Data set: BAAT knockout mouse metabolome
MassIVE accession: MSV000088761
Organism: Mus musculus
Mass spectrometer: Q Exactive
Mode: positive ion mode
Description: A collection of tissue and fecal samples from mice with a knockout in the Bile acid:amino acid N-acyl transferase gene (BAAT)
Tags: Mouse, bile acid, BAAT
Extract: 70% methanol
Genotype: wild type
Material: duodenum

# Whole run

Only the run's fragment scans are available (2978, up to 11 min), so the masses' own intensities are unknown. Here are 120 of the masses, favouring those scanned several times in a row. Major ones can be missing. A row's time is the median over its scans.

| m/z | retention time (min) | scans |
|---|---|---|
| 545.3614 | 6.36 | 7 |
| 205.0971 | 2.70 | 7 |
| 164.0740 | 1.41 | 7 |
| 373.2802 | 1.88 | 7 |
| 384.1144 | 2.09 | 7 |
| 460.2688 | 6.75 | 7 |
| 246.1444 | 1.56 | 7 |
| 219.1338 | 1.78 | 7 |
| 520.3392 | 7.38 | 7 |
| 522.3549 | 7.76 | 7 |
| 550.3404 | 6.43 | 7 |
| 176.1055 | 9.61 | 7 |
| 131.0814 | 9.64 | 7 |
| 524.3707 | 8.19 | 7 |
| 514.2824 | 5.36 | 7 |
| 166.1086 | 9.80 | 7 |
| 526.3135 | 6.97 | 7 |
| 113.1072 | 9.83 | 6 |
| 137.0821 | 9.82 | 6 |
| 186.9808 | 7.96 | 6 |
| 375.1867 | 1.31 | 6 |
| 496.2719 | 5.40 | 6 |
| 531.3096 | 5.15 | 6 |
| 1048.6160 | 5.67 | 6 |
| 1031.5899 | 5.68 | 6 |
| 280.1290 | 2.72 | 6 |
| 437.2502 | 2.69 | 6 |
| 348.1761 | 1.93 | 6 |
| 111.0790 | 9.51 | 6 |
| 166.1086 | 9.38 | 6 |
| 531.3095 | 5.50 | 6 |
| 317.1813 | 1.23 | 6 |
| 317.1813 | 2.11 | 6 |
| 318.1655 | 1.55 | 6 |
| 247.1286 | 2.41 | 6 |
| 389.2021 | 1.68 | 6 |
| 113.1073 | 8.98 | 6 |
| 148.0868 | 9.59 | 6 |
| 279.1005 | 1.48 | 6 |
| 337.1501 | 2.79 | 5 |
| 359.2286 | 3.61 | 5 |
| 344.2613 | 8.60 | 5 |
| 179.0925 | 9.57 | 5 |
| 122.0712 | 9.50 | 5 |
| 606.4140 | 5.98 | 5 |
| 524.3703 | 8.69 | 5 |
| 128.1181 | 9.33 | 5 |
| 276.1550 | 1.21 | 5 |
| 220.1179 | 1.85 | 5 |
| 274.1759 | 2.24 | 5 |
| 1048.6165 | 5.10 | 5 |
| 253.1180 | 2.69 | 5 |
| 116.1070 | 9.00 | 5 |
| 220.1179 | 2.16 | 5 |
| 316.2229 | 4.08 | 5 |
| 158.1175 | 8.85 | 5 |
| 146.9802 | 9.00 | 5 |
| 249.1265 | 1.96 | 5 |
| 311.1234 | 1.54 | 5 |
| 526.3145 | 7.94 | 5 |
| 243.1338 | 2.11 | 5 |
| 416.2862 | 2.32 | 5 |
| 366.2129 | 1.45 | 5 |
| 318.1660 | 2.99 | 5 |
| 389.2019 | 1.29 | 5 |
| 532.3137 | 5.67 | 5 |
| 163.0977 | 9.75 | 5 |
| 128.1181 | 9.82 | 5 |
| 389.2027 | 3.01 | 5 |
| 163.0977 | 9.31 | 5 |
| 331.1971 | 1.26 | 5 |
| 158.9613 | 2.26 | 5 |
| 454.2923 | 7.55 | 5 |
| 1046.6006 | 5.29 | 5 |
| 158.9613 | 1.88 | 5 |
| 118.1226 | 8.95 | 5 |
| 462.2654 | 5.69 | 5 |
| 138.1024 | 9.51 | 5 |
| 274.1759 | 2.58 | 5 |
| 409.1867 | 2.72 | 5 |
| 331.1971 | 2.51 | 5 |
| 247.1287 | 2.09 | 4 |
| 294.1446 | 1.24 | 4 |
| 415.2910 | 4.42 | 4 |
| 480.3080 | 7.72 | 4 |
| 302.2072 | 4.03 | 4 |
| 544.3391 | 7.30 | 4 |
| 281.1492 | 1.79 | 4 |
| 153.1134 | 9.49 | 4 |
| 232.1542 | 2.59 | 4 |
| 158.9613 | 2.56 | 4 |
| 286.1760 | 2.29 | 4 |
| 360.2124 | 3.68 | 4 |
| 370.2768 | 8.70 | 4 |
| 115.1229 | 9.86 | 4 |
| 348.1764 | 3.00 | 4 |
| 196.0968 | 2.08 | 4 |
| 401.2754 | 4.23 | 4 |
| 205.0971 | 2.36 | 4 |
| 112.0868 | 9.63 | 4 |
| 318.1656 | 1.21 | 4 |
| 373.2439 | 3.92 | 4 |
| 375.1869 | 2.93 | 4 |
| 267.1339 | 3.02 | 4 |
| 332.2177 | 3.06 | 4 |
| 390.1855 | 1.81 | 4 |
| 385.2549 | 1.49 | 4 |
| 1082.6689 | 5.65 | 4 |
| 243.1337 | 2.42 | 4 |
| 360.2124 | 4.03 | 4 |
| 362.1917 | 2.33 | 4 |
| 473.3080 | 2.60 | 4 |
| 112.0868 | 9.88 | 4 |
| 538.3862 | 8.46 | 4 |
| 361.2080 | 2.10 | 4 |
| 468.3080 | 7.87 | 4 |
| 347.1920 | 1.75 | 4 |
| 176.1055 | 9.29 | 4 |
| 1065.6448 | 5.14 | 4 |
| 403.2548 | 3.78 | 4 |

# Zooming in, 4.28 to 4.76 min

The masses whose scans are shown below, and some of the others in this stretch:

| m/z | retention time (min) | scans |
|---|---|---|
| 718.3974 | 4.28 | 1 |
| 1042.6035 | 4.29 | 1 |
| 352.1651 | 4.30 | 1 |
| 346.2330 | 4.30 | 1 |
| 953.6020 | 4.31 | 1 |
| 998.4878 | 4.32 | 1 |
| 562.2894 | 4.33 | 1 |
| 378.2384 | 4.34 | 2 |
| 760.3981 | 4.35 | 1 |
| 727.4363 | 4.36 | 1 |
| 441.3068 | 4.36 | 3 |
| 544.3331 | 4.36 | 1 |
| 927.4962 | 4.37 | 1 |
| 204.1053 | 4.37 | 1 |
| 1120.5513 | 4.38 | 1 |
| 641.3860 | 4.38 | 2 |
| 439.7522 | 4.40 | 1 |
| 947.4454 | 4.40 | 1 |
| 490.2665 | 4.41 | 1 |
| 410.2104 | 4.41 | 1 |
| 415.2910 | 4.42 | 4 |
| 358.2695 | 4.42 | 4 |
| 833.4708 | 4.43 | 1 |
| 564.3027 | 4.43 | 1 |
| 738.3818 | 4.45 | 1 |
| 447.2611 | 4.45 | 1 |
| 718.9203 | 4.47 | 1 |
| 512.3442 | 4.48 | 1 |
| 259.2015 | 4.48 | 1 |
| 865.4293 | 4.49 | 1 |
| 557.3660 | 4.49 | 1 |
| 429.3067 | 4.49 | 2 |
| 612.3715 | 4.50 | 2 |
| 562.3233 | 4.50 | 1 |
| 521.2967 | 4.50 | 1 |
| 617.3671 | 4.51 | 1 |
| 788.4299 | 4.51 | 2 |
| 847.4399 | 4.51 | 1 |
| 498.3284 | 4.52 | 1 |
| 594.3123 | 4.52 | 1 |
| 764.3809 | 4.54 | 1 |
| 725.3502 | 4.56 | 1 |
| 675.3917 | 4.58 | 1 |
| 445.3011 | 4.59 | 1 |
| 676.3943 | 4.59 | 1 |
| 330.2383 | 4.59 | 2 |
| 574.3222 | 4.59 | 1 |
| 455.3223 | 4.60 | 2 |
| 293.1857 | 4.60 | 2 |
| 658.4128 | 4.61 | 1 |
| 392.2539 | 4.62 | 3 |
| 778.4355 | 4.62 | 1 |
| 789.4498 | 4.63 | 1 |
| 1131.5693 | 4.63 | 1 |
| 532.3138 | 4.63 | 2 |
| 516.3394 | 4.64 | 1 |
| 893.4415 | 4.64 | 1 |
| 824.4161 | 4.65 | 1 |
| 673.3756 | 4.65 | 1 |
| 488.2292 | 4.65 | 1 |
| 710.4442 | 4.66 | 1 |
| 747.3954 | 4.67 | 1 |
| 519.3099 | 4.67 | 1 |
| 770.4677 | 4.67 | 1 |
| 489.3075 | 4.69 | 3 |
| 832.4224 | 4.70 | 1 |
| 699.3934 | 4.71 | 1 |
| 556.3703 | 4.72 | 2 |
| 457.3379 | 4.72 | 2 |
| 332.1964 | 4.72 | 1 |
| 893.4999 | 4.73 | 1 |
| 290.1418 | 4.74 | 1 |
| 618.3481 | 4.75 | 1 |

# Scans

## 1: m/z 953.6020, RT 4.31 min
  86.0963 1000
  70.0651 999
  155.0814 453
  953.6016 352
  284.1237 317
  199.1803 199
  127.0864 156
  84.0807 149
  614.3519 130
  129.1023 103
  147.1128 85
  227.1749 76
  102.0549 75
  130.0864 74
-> Ion C45H81N10O12+, likely [M+H]+ of C45H80N10O12; structure open. Confidence 0.88.
Annotated peaks: 70.0651 C4H8N+; 84.0807 C5H10N+; 86.0963 C5H12N+; 102.0549 C4H8NO2+; 127.0864 C6H11N2O+; 129.1023 C6H13N2O+; 130.0864 C6H12NO2+; 147.1128 C6H15N2O2+; 155.0814 C7H11N2O2+; 199.1803 C11H23N2O+; 227.1749 C12H23N2O2+; 284.1237 C12H18N3O5+; 953.6016 C45H81N10O12+ precursor

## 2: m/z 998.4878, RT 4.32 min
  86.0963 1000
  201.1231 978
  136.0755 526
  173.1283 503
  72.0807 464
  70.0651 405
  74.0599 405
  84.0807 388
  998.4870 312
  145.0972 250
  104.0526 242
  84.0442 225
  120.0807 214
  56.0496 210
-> Ion C44H72N9O15S+, likely [M+H]+ of C44H71N9O15S; structure open. A better scan would help confirm this. Confidence 0.73.
Annotated peaks: 56.0496 C3H6N+; 70.0651 C4H8N+; 72.0807 C4H10N+; 74.0599 C3H8NO+; 84.0442 C4H6NO+; 84.0807 C5H10N+; 86.0963 C5H12N+; 104.0526 C4H10NS+; 120.0807 C8H10N+; 136.0755 C8H10NO+; 145.0972 C6H13N2O2+; 173.1283 C8H17N2O2+; 201.1231 C9H17N2O3+; 998.4870 C44H72N9O15S+ precursor

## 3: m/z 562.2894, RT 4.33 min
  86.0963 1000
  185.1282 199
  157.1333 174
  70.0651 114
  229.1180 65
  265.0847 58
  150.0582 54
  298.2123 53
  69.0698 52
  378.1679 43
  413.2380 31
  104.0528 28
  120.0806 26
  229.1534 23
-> Ion formula probably C24H44N5O8S+. Confidence 0.66.
Annotated peaks: 69.0698 C5H9+; 70.0651 C4H8N+; 86.0963 C5H12N+; 150.0582 C5H12NO2S+; 157.1333 C8H17N2O+; 185.1282 C9H17N2O2+; 229.1180 C10H17N2O4+; 298.2123 C15H28N3O3+; 378.1679 C15H28N3O6S+

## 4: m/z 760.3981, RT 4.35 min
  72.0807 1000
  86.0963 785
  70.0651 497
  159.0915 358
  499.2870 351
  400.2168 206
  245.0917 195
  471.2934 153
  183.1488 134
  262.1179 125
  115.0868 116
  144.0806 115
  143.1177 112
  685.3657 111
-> Ion C35H54N9O10+, likely [M+H]+ of C35H53N9O10; structure open. Confidence 0.75.
Annotated peaks: 70.0651 C4H8N+; 72.0807 C4H10N+; 86.0963 C5H12N+; 115.0868 C5H11N2O+; 143.1177 C7H15N2O+; 144.0806 C10H10N+; 159.0915 C10H11N2+; 183.1488 C10H19N2O+; 245.0917 C13H13N2O3+; 262.1179 C13H16N3O3+; 400.2168 C16H34NO10+; 499.2870 C22H39N6O7+; 685.3657 C33H49N8O8+

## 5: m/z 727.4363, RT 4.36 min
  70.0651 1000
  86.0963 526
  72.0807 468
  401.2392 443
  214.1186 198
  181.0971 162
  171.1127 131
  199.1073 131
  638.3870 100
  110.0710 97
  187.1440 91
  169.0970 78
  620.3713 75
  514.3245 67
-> By mass alone: 171.1127 C8H15N2O2+, 169.0970 C8H13N2O2+, 110.0710 C5H8N3+, 86.0963 C5H12N+, 72.0807 C4H10N+, 70.0651 C4H8N+. No formula scored well. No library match.

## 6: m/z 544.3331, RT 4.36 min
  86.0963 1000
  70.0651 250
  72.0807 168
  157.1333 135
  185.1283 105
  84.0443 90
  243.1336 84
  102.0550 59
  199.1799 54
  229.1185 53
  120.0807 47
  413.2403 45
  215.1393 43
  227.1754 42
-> Ion formula probably C25H46N5O8+. Confidence 0.69.
Annotated peaks: 70.0651 C4H8N+; 72.0807 C4H10N+; 84.0443 C4H6NO+; 86.0963 C5H12N+; 102.0550 C4H8NO2+; 120.0807 C8H10N+; 157.1333 C8H17N2O+; 185.1283 C9H17N2O2+; 199.1799 C11H23N2O+; 215.1393 C10H19N2O3+; 227.1754 C12H23N2O2+; 229.1185 C10H17N2O4+; 243.1336 C11H19N2O4+

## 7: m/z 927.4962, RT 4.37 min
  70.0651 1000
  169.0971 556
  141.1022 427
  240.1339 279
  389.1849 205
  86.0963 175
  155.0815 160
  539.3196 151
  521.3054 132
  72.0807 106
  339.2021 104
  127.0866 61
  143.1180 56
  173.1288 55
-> By mass alone: 173.1288 C8H17N2O2+, 169.0971 C8H13N2O2+, 155.0815 C7H11N2O2+, 143.1180 C7H15N2O+, 141.1022 C7H13N2O+, 127.0866 C6H11N2O+, 86.0963 C5H12N+, 72.0807 C4H10N+, 70.0651 C4H8N+. No formula scored well. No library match.

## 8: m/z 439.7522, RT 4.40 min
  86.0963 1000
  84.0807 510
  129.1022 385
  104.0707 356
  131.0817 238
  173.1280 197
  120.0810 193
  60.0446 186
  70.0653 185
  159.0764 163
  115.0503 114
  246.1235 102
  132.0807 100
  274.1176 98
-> By mass alone: 173.1280 C8H17N2O2+, 159.0764 C6H11N2O3+, 132.0807 C9H10N+, 131.0817 C5H11N2O2+, 129.1022 C6H13N2O+, 120.0810 C8H10N+, 115.0503 C4H7N2O2+, 104.0707 C4H10NO2+, 86.0963 C5H12N+, 84.0807 C5H10N+, 70.0653 C4H8N+, 60.0446 C2H6NO+. No formula scored well. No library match.

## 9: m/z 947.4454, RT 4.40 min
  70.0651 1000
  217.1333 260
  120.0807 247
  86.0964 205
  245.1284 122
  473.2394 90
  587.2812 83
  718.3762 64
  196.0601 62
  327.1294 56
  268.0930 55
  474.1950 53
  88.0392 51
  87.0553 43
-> Ion C42H63N10O15+, likely [M+H]+ of C42H62N10O15; structure open. Confidence 0.72.
Annotated peaks: 70.0651 C4H8N+; 86.0964 C5H12N+; 87.0553 C3H7N2O+; 88.0392 C3H6NO2+; 120.0807 C8H10N+; 196.0601 C9H10NO4+; 217.1333 C13H17N2O+; 245.1284 C14H17N2O2+

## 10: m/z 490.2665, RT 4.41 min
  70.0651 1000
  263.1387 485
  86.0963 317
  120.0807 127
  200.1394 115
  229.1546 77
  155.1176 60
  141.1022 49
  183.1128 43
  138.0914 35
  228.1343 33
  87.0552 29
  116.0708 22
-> Composition C24H36N5O6+; not identified further. A better scan would help confirm this. Confidence 0.92.
Annotated peaks: 70.0651 C4H8N+; 86.0963 C5H12N+; 120.0807 C8H10N+; 141.1022 C7H13N2O+; 155.1176 C8H15N2O+; 183.1128 C9H15N2O2+; 200.1394 C9H18N3O2+; 229.1546 C11H21N2O3+; 263.1387 C14H19N2O3+

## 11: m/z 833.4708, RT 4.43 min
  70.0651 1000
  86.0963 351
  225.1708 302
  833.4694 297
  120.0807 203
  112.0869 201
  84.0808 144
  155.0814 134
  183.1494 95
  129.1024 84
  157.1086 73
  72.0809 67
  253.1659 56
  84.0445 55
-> By mass alone: 157.1086 C6H13N4O+, 155.0814 C7H11N2O2+, 129.1024 C6H13N2O+, 120.0807 C8H10N+, 112.0869 C5H10N3+, 86.0963 C5H12N+, 84.0808 C5H10N+, 84.0445 C4H6NO+, 72.0809 C4H10N+, 70.0651 C4H8N+. No formula scored well. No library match.

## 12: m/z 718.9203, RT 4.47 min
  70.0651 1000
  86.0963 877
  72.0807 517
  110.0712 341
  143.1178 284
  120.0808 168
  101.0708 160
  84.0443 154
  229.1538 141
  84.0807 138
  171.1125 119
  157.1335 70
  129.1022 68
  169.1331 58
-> By mass alone: 171.1125 C8H15N2O2+, 169.1331 C9H17N2O+, 157.1335 C8H17N2O+, 143.1178 C7H15N2O+, 129.1022 C6H13N2O+, 120.0808 C8H10N+, 110.0712 C5H8N3+, 101.0708 C4H9N2O+, 86.0963 C5H12N+, 84.0807 C5H10N+, 84.0443 C4H6NO+, 72.0807 C4H10N+, 70.0651 C4H8N+. No formula scored well. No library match.

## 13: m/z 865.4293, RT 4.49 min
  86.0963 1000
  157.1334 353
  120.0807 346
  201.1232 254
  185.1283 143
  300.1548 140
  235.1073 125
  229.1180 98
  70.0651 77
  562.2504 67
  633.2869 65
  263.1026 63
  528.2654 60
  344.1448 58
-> Ion formula probably C39H61N8O14+. Confidence 0.65.
Annotated peaks: 70.0651 C4H8N+; 86.0963 C5H12N+; 120.0807 C8H10N+; 157.1334 C8H17N2O+; 185.1283 C9H17N2O2+; 201.1232 C9H17N2O3+; 229.1180 C10H17N2O4+; 235.1073 C12H15N2O3+; 263.1026 C13H15N2O4+; 300.1548 C13H22N3O5+; 344.1448 C14H22N3O7+

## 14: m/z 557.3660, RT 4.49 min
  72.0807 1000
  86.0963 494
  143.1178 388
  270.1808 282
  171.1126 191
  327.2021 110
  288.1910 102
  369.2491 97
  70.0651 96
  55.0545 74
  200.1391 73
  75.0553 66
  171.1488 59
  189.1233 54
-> By mass alone: 171.1488 C9H19N2O+, 171.1126 C8H15N2O2+, 143.1178 C7H15N2O+, 86.0963 C5H12N+, 75.0553 C2H7N2O+, 72.0807 C4H10N+, 70.0651 C4H8N+, 55.0545 C4H7+. Candidate ion formulas, none certain: C26H49N6O7+, score 0.12. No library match.

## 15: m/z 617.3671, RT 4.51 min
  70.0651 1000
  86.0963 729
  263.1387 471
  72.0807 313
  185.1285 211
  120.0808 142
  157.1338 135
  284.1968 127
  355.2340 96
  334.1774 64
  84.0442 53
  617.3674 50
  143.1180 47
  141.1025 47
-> By mass alone: 157.1338 C8H17N2O+, 120.0808 C8H10N+, 86.0963 C5H12N+, 84.0442 C4H6NO+, 72.0807 C4H10N+, 70.0651 C4H8N+. No formula scored well. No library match.

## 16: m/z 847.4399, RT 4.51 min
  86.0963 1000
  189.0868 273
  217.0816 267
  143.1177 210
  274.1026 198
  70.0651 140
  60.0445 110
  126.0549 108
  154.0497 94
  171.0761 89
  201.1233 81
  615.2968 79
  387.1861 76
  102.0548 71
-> By mass alone: 171.0761 C7H11N2O3+, 154.0497 C7H8NO3+, 143.1177 C7H15N2O+, 126.0549 C6H8NO2+, 102.0548 C4H8NO2+, 86.0963 C5H12N+, 70.0651 C4H8N+, 60.0445 C2H6NO+. No formula scored well. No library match.

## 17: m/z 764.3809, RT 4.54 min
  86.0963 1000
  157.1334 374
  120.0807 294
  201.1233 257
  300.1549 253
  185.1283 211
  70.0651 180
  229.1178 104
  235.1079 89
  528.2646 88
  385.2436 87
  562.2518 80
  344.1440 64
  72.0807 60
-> Ion formula probably C35H54N7O12+. Confidence 0.66.
Annotated peaks: 70.0651 C4H8N+; 72.0807 C4H10N+; 86.0963 C5H12N+; 120.0807 C8H10N+; 157.1334 C8H17N2O+; 185.1283 C9H17N2O2+; 201.1233 C9H17N2O3+; 229.1178 C10H17N2O4+; 235.1079 C12H15N2O3+; 300.1549 C13H22N3O5+; 528.2646 C23H38N5O9+

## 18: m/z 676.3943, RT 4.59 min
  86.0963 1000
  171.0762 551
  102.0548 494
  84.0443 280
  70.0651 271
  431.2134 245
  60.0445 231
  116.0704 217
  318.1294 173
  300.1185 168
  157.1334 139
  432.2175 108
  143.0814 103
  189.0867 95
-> Ion C30H55N6O11+, likely [M+H]+ of C30H54N6O11; structure open. Confidence 0.81. Likely class: Carboxylic acids and derivatives. The selected precursor is its M+1 isotope peak.

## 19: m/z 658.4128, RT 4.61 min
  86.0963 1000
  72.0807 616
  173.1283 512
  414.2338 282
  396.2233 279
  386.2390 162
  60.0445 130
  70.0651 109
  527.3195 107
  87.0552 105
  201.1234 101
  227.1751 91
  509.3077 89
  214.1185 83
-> By mass alone: 173.1283 C8H17N2O2+, 87.0552 C3H7N2O+, 86.0963 C5H12N+, 72.0807 C4H10N+, 70.0651 C4H8N+, 60.0445 C2H6NO+. Candidate ion formulas, none certain: C30H56N7O9+, score 0.30. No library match.

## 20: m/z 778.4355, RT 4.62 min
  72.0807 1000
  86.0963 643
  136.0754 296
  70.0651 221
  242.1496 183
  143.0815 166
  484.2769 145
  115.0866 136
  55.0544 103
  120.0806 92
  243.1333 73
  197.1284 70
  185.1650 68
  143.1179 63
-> Ion formula probably C37H60N7O11+. Confidence 0.60.
Annotated peaks: 55.0544 C4H7+; 70.0651 C4H8N+; 72.0807 C4H10N+; 86.0963 C5H12N+; 115.0866 C5H11N2O+; 120.0806 C8H10N+; 136.0754 C8H10NO+; 143.0815 C6H11N2O2+; 143.1179 C7H15N2O+; 185.1650 C10H21N2O+; 197.1284 C10H17N2O2+; 242.1496 C11H20N3O3+; 243.1333 C11H19N2O4+; 484.2769 C22H38N5O7+

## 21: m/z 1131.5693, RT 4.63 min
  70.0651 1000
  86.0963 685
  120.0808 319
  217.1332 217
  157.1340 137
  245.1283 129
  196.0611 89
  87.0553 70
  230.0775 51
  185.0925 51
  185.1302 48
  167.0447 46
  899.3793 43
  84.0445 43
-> Ion formula probably C53H92N2NaO18S2+. This ion alone may not settle the call. Confidence 0.84.
Annotated peaks: 70.0651 C4H8N+; 84.0445 C4H6NO+; 86.0963 C5H12N+; 87.0553 C3H7N2O+; 120.0808 C8H10N+; 157.1340 C8H17N2O+; 167.0447 C7H7N2O3+; 196.0611 C9H10NO4+; 217.1332 C13H17N2O+; 899.3793 C40H64N2NaO17S+

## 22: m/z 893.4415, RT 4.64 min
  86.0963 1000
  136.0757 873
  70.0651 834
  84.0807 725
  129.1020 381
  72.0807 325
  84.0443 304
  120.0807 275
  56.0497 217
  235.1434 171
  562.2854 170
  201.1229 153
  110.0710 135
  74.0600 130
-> By mass alone: 136.0757 C8H10NO+, 129.1020 C6H13N2O+, 120.0807 C8H10N+, 110.0710 C5H8N3+, 86.0963 C5H12N+, 84.0807 C5H10N+, 84.0443 C4H6NO+, 74.0600 C3H8NO+, 72.0807 C4H10N+, 70.0651 C4H8N+, 56.0497 C3H6N+. No formula scored well. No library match.

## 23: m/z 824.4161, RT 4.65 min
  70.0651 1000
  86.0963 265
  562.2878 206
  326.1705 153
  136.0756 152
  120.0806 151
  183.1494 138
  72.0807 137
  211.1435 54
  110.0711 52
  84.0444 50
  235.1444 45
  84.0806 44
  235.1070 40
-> Ion formula probably C41H58N7O11+. Confidence 0.69.
Annotated peaks: 70.0651 C4H8N+; 72.0807 C4H10N+; 84.0444 C4H6NO+; 84.0806 C5H10N+; 86.0963 C5H12N+; 110.0711 C5H8N3+; 120.0806 C8H10N+; 136.0756 C8H10NO+; 183.1494 C10H19N2O+; 211.1435 C11H19N2O2+; 235.1070 C12H15N2O3+; 235.1444 C13H19N2O2+; 326.1705 C15H24N3O5+

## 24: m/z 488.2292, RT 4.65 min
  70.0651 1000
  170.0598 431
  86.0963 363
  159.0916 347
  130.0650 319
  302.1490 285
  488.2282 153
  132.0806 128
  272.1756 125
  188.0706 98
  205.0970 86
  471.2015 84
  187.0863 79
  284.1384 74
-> Likely NC(Cc1c[nH]c2ccccc12)C(=O)N1CCCC1C(=O)NC(Cc1c[nH]c2ccccc12)C(=O)O or a close isomer (C27H29N5O4, [M+H]+). Confidence 0.72.
Annotated peaks: 70.0651 C4H8N+; 86.0963 C5H12N+; 130.0650 C9H8N+; 132.0806 C9H10N+; 159.0916 C10H11N2+; 170.0598 C11H8NO+; 187.0863 C11H11N2O+; 188.0706 C11H10NO2+; 205.0970 C11H13N2O2+; 272.1756 C16H22N3O+; 284.1384 C16H18N3O2+; 302.1490 C16H20N3O3+; 471.2015 C27H27N4O4+; 488.2282 C27H30N5O4+ precursor

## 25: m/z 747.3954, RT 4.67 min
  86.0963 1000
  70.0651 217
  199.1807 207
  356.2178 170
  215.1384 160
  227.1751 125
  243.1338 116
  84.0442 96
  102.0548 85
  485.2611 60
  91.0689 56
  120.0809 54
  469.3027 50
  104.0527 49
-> By mass alone: 120.0809 C8H10N+, 102.0548 C4H8NO2+, 86.0963 C5H12N+, 84.0442 C4H6NO+, 70.0651 C4H8N+. No formula scored well. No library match.

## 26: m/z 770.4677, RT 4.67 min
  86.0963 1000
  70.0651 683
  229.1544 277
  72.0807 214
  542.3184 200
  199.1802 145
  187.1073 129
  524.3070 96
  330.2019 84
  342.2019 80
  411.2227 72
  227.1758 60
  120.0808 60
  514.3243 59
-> By mass alone: 120.0808 C8H10N+, 86.0963 C5H12N+, 72.0807 C4H10N+, 70.0651 C4H8N+. No formula scored well. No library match.

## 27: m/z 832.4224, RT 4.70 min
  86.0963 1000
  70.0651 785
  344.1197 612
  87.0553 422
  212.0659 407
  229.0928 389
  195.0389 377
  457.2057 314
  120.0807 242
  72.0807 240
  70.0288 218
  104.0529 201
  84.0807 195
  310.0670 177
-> By mass alone: 120.0807 C8H10N+, 87.0553 C3H7N2O+, 86.0963 C5H12N+, 84.0807 C5H10N+, 72.0807 C4H10N+, 70.0651 C4H8N+, 70.0288 C3H4NO+. No formula scored well. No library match.

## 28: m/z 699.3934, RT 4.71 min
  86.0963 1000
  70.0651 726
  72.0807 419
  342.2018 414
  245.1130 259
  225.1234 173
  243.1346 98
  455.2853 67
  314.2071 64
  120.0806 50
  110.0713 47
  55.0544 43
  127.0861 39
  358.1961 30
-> By mass alone: 86.0963 C5H12N+, 72.0807 C4H10N+, 70.0651 C4H8N+. No formula scored well. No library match.

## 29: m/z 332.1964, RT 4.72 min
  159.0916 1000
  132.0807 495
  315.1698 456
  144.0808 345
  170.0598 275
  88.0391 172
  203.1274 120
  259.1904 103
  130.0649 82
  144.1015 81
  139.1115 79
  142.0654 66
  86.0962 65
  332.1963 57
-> Likely COC(=O)C(CC(C)C)NC(=O)C(N)Cc1c[nH]c2ccccc12 or a close isomer (C18H25N3O3, [M+H]+). Confidence 0.74.
Annotated peaks: 86.0962 C5H12N+; 88.0391 C3H6NO2+; 130.0649 C9H8N+; 132.0807 C9H10N+; 139.1115 C9H15O+; 142.0654 C10H8N+; 144.0808 C10H10N+; 144.1015 C7H14NO2+; 159.0916 C10H11N2+; 170.0598 C11H8NO+; 315.1698 C18H23N2O3+; 332.1963 C18H26N3O3+ precursor

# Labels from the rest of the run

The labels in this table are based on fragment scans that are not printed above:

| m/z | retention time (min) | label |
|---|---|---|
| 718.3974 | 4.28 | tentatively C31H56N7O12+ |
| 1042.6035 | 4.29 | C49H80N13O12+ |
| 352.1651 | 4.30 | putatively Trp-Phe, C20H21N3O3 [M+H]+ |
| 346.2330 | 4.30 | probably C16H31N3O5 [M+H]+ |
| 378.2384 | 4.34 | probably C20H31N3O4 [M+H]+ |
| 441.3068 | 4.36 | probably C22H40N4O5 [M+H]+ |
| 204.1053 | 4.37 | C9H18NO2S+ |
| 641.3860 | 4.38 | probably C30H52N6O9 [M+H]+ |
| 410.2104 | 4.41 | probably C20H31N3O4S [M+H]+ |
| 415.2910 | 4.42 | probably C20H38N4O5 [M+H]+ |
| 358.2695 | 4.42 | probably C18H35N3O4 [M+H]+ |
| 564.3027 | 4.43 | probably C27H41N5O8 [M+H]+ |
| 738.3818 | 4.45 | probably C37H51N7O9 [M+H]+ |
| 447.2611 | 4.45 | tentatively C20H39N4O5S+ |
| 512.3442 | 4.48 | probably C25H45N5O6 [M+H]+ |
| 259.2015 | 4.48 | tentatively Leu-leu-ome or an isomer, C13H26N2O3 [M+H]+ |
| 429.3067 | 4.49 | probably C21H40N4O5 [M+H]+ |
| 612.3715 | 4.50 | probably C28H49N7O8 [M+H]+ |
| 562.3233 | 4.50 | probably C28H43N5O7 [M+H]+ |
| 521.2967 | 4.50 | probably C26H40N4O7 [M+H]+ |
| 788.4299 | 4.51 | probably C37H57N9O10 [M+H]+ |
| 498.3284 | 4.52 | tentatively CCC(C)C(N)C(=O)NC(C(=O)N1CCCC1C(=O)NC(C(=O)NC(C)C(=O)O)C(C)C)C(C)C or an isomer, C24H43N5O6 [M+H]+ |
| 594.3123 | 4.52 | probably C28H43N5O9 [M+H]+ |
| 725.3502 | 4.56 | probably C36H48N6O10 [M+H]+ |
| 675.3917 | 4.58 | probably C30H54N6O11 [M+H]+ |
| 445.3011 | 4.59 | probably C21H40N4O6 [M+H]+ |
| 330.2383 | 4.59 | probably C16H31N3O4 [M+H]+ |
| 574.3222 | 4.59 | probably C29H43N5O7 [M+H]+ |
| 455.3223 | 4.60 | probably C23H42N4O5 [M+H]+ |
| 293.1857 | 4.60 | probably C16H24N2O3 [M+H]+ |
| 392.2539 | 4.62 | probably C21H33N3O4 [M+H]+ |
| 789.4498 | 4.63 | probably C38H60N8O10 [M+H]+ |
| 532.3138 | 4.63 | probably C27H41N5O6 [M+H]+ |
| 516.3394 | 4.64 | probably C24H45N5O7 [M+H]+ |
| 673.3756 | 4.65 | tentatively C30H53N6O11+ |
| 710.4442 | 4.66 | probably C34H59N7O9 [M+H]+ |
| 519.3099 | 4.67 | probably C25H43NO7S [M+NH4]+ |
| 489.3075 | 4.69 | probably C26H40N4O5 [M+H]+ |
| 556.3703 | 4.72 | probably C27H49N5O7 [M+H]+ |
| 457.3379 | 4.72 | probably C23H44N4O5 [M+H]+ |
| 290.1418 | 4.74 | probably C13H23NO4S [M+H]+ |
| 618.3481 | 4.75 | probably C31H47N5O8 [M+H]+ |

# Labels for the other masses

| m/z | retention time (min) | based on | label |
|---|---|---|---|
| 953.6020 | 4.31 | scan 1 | probably C45H80N10O12 [M+H]+ |
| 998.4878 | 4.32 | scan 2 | probably C44H71N9O15S [M+H]+ |
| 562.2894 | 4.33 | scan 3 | tentatively C24H44N5O8S+ |
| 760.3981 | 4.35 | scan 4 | probably C35H53N9O10 [M+H]+ |
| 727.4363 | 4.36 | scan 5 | no label |
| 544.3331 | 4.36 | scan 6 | tentatively C25H46N5O8+ |
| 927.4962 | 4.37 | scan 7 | no label |
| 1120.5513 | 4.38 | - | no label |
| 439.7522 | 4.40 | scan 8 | no label |
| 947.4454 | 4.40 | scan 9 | probably C42H62N10O15 [M+H]+ |
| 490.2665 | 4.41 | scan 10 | probably C24H36N5O6+ |
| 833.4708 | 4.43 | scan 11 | no label |
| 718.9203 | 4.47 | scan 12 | no label |
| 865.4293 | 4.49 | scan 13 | tentatively C39H61N8O14+ |
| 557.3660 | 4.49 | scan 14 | no label |
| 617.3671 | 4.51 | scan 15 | no label |
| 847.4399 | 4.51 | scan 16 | no label |
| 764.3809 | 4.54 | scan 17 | tentatively C35H54N7O12+ |
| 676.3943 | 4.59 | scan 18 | perhaps an isotope peak of C30H55N6O11+ |
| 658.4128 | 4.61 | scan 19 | no label |
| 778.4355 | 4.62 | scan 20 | tentatively C37H60N7O11+ |
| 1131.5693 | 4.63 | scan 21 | tentatively C53H92N2NaO18S2+ |
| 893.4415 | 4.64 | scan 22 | no label |
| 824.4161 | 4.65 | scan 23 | tentatively C41H58N7O11+ |
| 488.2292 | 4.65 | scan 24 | likely NC(Cc1c[nH]c2ccccc12)C(=O)N1CCCC1C(=O)NC(Cc1c[nH]c2ccccc12)C(=O)O or an isomer, C27H29N5O4 [M+H]+ |
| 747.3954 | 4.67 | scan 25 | no label |
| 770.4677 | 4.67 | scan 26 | no label |
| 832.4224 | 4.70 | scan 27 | no label |
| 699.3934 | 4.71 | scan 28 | no label |
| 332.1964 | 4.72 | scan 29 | likely COC(=O)C(CC(C)C)NC(=O)C(N)Cc1c[nH]c2ccccc12 or an isomer, C18H25N3O3 [M+H]+ |
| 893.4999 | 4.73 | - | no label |